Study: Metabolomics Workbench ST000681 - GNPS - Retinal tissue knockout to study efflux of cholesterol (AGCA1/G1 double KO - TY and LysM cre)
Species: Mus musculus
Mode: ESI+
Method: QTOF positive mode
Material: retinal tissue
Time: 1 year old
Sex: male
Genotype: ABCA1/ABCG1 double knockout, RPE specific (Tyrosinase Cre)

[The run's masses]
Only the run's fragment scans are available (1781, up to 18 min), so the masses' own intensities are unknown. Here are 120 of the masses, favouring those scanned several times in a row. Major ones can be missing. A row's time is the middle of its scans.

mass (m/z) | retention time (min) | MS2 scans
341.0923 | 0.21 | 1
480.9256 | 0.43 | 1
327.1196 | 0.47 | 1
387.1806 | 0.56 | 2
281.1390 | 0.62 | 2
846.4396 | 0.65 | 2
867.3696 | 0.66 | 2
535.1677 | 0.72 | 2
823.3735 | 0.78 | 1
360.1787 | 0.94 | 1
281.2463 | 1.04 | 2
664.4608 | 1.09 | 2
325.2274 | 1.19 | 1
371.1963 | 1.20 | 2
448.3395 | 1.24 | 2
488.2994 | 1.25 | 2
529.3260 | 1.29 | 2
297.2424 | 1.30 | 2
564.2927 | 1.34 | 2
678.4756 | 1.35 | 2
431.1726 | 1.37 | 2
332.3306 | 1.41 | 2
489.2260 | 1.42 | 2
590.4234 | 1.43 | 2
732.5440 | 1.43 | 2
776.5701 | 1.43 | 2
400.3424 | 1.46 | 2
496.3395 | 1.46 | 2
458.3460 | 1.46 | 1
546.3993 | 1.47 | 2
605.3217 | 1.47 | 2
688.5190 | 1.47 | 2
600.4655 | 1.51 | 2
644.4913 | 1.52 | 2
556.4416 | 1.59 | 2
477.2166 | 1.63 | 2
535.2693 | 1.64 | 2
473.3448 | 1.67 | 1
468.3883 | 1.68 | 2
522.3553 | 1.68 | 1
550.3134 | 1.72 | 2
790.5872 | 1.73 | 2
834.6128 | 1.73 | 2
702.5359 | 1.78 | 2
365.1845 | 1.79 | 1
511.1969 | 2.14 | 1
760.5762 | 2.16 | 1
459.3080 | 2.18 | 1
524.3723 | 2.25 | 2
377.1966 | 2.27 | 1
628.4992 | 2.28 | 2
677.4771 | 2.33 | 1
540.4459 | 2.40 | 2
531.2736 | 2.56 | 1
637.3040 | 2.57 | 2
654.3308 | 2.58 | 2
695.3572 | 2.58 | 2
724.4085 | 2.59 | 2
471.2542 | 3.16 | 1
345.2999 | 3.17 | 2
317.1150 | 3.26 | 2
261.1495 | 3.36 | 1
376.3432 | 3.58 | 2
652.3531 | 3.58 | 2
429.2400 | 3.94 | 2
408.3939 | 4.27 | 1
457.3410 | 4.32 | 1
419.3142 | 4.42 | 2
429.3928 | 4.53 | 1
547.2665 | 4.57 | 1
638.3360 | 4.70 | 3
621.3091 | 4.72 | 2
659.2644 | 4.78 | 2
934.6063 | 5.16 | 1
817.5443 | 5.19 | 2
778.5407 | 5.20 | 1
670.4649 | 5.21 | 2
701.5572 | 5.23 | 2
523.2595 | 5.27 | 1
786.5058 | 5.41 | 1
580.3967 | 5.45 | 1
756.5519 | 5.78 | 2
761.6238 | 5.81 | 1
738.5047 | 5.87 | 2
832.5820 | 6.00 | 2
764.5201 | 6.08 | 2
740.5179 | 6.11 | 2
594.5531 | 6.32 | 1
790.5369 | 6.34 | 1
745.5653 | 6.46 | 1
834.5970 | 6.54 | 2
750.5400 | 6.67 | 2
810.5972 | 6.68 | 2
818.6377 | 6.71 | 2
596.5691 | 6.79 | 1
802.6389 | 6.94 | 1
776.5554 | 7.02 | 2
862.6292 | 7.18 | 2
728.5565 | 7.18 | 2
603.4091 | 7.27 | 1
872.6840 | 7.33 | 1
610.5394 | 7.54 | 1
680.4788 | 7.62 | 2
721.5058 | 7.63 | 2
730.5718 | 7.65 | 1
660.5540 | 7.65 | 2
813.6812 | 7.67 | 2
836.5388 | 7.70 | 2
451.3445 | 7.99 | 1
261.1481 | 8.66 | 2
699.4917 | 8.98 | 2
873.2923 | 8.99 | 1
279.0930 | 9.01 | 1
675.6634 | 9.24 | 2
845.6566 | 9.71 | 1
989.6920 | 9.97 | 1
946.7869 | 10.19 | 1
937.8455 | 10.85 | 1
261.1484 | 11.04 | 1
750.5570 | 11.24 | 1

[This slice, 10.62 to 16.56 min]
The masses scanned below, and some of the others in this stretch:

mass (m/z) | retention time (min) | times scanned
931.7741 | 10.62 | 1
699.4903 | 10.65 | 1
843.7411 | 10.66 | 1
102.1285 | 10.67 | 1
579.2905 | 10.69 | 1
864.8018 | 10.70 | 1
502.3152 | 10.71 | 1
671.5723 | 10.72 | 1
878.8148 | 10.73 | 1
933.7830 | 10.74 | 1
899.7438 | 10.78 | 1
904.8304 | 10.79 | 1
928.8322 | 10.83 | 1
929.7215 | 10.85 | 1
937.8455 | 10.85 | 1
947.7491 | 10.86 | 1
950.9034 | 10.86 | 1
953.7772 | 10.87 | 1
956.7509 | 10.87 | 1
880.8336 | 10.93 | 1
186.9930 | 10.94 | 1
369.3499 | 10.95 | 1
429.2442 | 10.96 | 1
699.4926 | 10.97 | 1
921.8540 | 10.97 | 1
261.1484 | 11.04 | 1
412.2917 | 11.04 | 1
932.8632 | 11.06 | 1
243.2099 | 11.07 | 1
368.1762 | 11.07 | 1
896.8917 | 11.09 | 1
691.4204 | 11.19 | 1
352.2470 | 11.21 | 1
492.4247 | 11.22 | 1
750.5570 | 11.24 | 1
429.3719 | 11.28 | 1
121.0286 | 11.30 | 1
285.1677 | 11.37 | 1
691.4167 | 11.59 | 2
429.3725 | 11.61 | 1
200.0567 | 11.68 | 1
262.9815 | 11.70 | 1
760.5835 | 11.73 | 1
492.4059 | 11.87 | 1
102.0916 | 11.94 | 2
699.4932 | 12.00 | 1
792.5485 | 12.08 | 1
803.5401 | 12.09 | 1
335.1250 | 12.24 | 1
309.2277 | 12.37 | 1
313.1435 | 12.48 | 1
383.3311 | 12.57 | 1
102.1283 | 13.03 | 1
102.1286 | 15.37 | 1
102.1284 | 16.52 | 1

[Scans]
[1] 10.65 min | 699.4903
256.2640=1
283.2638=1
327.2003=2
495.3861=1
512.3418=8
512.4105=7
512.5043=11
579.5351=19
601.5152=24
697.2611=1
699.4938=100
Likely the lipid PA 34:0 (C37H73O8P, [M+Na]+). (p = 0.76).
Peaks:
  283.2638 C18H35O2+
  579.5351 C35H72NaO4+ loss of C2HO4P
  601.5152 C37H70NaO4+ loss of H3PO4
  699.4938 C37H73NaO8P+ (precursor)

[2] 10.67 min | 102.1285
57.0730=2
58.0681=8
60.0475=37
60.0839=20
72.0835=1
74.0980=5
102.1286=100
Ion formula probably C6H16N+.

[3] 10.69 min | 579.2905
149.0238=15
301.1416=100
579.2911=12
Composition C32H44NaO8+; not identified further. (p = 0.98).
Peaks:
  149.0238 C8H5O3+
  301.1416 C16H22NaO4+
  579.2911 C32H44NaO8+ (precursor)

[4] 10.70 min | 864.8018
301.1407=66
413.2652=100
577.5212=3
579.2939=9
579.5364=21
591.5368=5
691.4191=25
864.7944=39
[M+NH4]+ of TG 51:1, C54H102O6 (rule-based lipid annotation).
Peaks:
  579.5364 C37H71O4+
  591.5368 C38H71O4+
  864.7944 C54H106NO6+ (precursor)

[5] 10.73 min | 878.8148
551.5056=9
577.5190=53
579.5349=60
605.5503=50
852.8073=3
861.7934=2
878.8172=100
Lipid: TG 52:1 (C55H104O6, [M+NH4]+). Sum composition; the individual chains are not resolved.
Peaks:
  551.5056 C35H67O4+
  577.5190 C37H69O4+
  579.5349 C37H71O4+
  605.5503 C39H73O4+
  852.8073 C53H106NO6+ loss of C2H2
  878.8172 C55H108NO6+ (precursor)

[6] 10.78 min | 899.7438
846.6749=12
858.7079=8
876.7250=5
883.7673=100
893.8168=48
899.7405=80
Comes out with scan 5, and the two masses fit one molecule, C55H104O6, as [M+NH4]+ there and [M+K]+ here. The ion is then C55H104KO6+.

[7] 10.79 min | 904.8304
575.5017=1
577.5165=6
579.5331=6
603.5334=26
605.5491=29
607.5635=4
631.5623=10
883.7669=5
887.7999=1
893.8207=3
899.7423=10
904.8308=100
Level 3: TG 54:2 | C57H106O6 | [M+NH4]+.
Peaks:
  575.5017 C37H67O4+
  577.5165 C37H69O4+
  579.5331 C37H71O4+
  603.5334 C39H71O4+
  605.5491 C39H73O4+
  607.5635 C39H75O4+
  904.8308 C57H110NO6+ (precursor)

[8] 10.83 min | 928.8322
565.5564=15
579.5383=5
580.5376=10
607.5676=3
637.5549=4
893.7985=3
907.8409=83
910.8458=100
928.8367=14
Ion formula probably C59H110NO6+. Some main peaks are unassigned, so the spectrum may be mixed.

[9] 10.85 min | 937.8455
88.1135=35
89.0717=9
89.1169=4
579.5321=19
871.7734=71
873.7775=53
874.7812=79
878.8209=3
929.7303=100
Small ions: 89.0717 C3H9N2O+, 88.1135 C5H14N+. No formula scored well. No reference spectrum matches.

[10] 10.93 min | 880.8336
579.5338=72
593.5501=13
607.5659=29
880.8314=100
Level 3: TG 52:0 | C55H106O6 | [M+NH4]+.
Peaks:
  579.5338 C37H71O4+
  593.5501 C38H73O4+
  607.5659 C39H75O4+
  880.8314 C55H110NO6+ (precursor)

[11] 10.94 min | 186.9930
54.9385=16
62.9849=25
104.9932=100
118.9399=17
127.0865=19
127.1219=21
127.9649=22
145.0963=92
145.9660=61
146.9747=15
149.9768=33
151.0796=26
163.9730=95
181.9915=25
No formula scored well. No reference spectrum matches.

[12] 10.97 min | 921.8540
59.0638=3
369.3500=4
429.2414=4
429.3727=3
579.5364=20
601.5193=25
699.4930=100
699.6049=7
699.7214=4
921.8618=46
Ion formula probably C57H113N2O6+. Another ion of the same compound would help confirm this.

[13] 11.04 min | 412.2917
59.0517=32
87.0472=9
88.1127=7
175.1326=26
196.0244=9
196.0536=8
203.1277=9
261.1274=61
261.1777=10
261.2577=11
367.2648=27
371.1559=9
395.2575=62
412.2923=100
Small ions: 88.1127 C5H14N+. No formula scored well. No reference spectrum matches.

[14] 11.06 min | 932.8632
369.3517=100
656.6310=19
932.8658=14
Ion formula probably C59H114NO6+.
Peaks:
  369.3517 C27H45+
  656.6310 C44H82NO2+
  932.8658 C59H114NO6+ (precursor)

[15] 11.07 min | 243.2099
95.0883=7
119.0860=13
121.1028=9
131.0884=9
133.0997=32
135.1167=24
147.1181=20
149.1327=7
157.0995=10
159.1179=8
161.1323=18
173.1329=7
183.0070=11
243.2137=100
Small ions: 173.1329 C13H17+, 159.1179 C12H15+, 149.1327 C11H17+, 119.0860 C9H11+. No formula scored well. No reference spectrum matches.

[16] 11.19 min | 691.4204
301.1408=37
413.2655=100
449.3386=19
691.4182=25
Ion formula probably C40H60NaO8+. A better scan would help confirm this. (p = 0.80).
Peaks:
  301.1408 C16H22NaO4+
  413.2655 C24H38NaO4+
  449.3386 C29H46NaO2+
  691.4182 C40H60NaO8+ (precursor)

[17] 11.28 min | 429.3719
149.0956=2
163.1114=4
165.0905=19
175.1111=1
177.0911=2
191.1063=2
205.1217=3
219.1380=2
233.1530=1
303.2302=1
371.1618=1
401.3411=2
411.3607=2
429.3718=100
Composition C29H49O2+; not identified further. (p = 0.99). Class: Prenol lipids.
Peaks:
  149.0956 C10H13O+
  163.1114 C11H15O+
  165.0905 C10H13O2+
  175.1111 C12H15O+
  177.0911 C11H13O2+
  191.1063 C12H15O2+
  205.1217 C13H17O2+
  219.1380 C14H19O2+
  233.1530 C15H21O2+ loss of C14H28
  303.2302 C20H31O2+ loss of C9H18
  401.3411 C27H45O2+ loss of C2H4
  411.3607 C29H47O+ loss of H2O
  429.3718 C29H49O2+ (precursor)

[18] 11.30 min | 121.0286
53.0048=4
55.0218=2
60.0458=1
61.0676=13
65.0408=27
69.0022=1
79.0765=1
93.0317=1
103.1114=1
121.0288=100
Small ions: 60.0458 C2H6NO+. No formula scored well. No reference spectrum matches.

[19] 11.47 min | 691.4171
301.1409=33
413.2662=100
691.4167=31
Ion formula probably C40H60NaO8+. (p = 0.80).
Peaks:
  301.1409 C16H22NaO4+
  413.2662 C24H38NaO4+
  691.4167 C40H60NaO8+ (precursor)

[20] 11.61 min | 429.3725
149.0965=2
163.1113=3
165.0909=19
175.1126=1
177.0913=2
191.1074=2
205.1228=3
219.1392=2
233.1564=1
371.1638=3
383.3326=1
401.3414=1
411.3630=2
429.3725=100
Composition C29H49O2+; not identified further. (p = 0.99). Class: Prenol lipids.
Peaks:
  149.0965 C10H13O+
  163.1113 C11H15O+
  165.0909 C10H13O2+
  175.1126 C12H15O+
  177.0913 C11H13O2+
  191.1074 C12H15O2+
  205.1228 C13H17O2+
  219.1392 C14H19O2+
  383.3326 C27H43O+ loss of C2H6O
  401.3414 C27H45O2+ loss of C2H4
  411.3630 C29H47O+ loss of H2O
  429.3725 C29H49O2+ (precursor)

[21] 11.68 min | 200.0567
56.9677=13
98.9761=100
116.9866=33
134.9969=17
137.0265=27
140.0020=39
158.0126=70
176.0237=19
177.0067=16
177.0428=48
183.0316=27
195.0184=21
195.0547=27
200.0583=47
Likely calcium adduct ion: CaC5H15NO3Na+. (p = 0.79)

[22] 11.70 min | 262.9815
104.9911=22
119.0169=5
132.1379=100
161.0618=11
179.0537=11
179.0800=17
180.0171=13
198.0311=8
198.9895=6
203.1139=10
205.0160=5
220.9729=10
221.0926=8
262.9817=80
Neutral losses: C2H2O to 220.9729. No formula scored well. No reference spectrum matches.

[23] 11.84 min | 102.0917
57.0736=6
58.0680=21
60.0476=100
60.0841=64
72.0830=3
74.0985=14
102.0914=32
Ion formula probably C5H12NO+.

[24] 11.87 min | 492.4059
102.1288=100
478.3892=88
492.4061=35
Ion formula probably C30H54NO4+. (p = 0.50).
Peaks:
  102.1288 C6H16N+
  478.3892 C29H52NO4+ loss of CH2
  492.4061 C30H54NO4+ (precursor)

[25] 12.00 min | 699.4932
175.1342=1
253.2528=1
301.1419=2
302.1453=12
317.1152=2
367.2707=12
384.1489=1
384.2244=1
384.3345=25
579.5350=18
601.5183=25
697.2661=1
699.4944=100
Neutral losses: H3PO4 to 601.5183. Ranked ion formulas (unconfirmed): C37H73NaO8P+ 0.56. If right, neutral C37H73O8P, [M+Na]+. Under C37H73NaO8P+: assigned ions: 601.5183 C37H70NaO4+, 579.5350 C35H72NaO4+. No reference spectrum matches.

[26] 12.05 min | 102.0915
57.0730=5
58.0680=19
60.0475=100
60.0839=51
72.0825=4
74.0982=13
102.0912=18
Ion formula probably C5H12NO+.

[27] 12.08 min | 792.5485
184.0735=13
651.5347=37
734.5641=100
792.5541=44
Ion formula probably C43H80NNaO8P+.

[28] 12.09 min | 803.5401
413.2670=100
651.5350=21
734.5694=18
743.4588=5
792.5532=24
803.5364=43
Composition C48H76NaO8+; not identified further. (p = 0.94)

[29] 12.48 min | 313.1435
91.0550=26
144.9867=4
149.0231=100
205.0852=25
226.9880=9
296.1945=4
[M+H]+ of C19H20O4; probably Benzyl butyl phthalate, CCCCOC(=O)c1ccccc1C(=O)OCc1ccccc1 or a near isomer. (p = 0.79). Class: Benzene and substituted derivatives.
Peaks:
  91.0550 C7H7+
  149.0231 C8H5O3+ loss of C11H16O
  205.0852 C12H13O3+ loss of C7H8O
Possible structures for C19H20O4 [M+H]+ (probability):
  0.44 Benzyl butyl phthalate, CCCCOC(=O)c1ccccc1C(=O)OCc1ccccc1
  0.56 none of these

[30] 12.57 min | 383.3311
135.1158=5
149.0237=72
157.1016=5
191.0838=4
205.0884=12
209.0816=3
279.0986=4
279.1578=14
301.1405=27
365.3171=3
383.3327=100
Ion formula probably C27H43O+. This spectrum alone may not be enough to confirm it. Some main peaks are unassigned, so the spectrum may be mixed.

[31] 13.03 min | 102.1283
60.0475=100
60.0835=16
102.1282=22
Ion formula probably C6H16N+. Some main peaks are unassigned, so the spectrum may be mixed.

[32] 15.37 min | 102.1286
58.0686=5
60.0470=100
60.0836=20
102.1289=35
Ion formula probably C6H16N+. Some main peaks are unassigned, so the spectrum may be mixed.

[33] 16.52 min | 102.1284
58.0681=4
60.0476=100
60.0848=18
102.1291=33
Ion formula probably C6H16N+. Some main peaks are unassigned, so the spectrum may be mixed.

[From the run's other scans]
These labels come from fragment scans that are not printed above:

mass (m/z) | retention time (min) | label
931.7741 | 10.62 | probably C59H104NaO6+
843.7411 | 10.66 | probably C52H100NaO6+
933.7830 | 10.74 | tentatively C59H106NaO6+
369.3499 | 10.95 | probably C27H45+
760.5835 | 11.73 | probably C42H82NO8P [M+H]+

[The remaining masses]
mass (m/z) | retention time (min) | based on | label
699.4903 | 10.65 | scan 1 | likely PA 34:0, C37H73O8P [M+Na]+
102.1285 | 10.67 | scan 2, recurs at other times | tentatively C6H16N+ (perhaps background, or a peak's tail)
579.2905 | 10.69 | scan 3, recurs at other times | C32H44NaO8+ (perhaps background, or a peak's tail)
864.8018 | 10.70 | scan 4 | TG 51:1, C54H102O6 [M+NH4]+
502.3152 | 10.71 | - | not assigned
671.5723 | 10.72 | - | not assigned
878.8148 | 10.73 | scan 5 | TG 52:1, C55H104O6 [M+NH4]+
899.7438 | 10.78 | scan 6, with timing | probably [M+K]+ of the molecule that gives 878.8148 (TG 52:1)
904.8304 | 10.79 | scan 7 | TG 54:2, C57H106O6 [M+NH4]+
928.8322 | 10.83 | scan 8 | tentatively C59H110NO6+ (the spectrum may be mixed)
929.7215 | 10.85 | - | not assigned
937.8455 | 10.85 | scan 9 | not assigned
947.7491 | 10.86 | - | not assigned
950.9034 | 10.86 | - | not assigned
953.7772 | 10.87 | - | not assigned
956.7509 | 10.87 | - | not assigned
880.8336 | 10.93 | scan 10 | TG 52:0, C55H106O6 [M+NH4]+
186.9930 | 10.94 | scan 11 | not assigned
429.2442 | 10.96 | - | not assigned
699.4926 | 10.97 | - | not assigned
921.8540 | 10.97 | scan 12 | tentatively C57H113N2O6+
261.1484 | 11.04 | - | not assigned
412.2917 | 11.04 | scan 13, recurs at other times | not assigned (perhaps background, or a peak's tail)
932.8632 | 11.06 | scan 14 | tentatively C59H114NO6+
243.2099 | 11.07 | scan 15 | not assigned
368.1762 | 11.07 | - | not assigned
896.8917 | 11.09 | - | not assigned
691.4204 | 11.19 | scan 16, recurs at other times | tentatively C40H60NaO8+ (perhaps background, or a peak's tail)
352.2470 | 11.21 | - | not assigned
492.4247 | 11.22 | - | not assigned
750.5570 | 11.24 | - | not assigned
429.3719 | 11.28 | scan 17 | C29H49O2+
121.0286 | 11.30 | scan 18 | not assigned
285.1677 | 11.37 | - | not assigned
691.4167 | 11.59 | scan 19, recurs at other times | tentatively C40H60NaO8+ (perhaps background, or a peak's tail)
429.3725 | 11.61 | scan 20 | C29H49O2+
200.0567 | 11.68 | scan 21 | probably a calcium adduct ion
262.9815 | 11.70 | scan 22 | not assigned
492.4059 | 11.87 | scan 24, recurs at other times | tentatively C30H54NO4+ (perhaps background, or a peak's tail)
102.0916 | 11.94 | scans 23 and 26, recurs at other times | tentatively C5H12NO+ (perhaps background, or a peak's tail)
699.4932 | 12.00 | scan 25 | not assigned
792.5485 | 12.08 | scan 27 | tentatively C43H80NNaO8P+
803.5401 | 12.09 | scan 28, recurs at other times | C48H76NaO8+ (perhaps background, or a peak's tail)
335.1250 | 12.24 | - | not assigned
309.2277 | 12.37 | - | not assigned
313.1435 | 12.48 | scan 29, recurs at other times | likely Benzyl butyl phthalate or an isomer, C19H20O4 [M+H]+, usually a lab contaminant (perhaps background, or a peak's tail)
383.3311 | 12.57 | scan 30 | tentatively C27H43O+ (the spectrum may be mixed)
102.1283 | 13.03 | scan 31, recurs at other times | tentatively C6H16N+ (the spectrum may be mixed) (perhaps background, or a peak's tail)
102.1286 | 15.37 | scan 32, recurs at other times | tentatively C6H16N+ (the spectrum may be mixed) (perhaps background, or a peak's tail)
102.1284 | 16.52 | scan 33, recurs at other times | tentatively C6H16N+ (the spectrum may be mixed) (perhaps background, or a peak's tail)

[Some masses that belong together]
- At 10.73 min, 2 masses probably come from one molecule, TG 52:1 (C55H104O6): 878.8148 [M+NH4]+ and 899.7438 [M+K]+.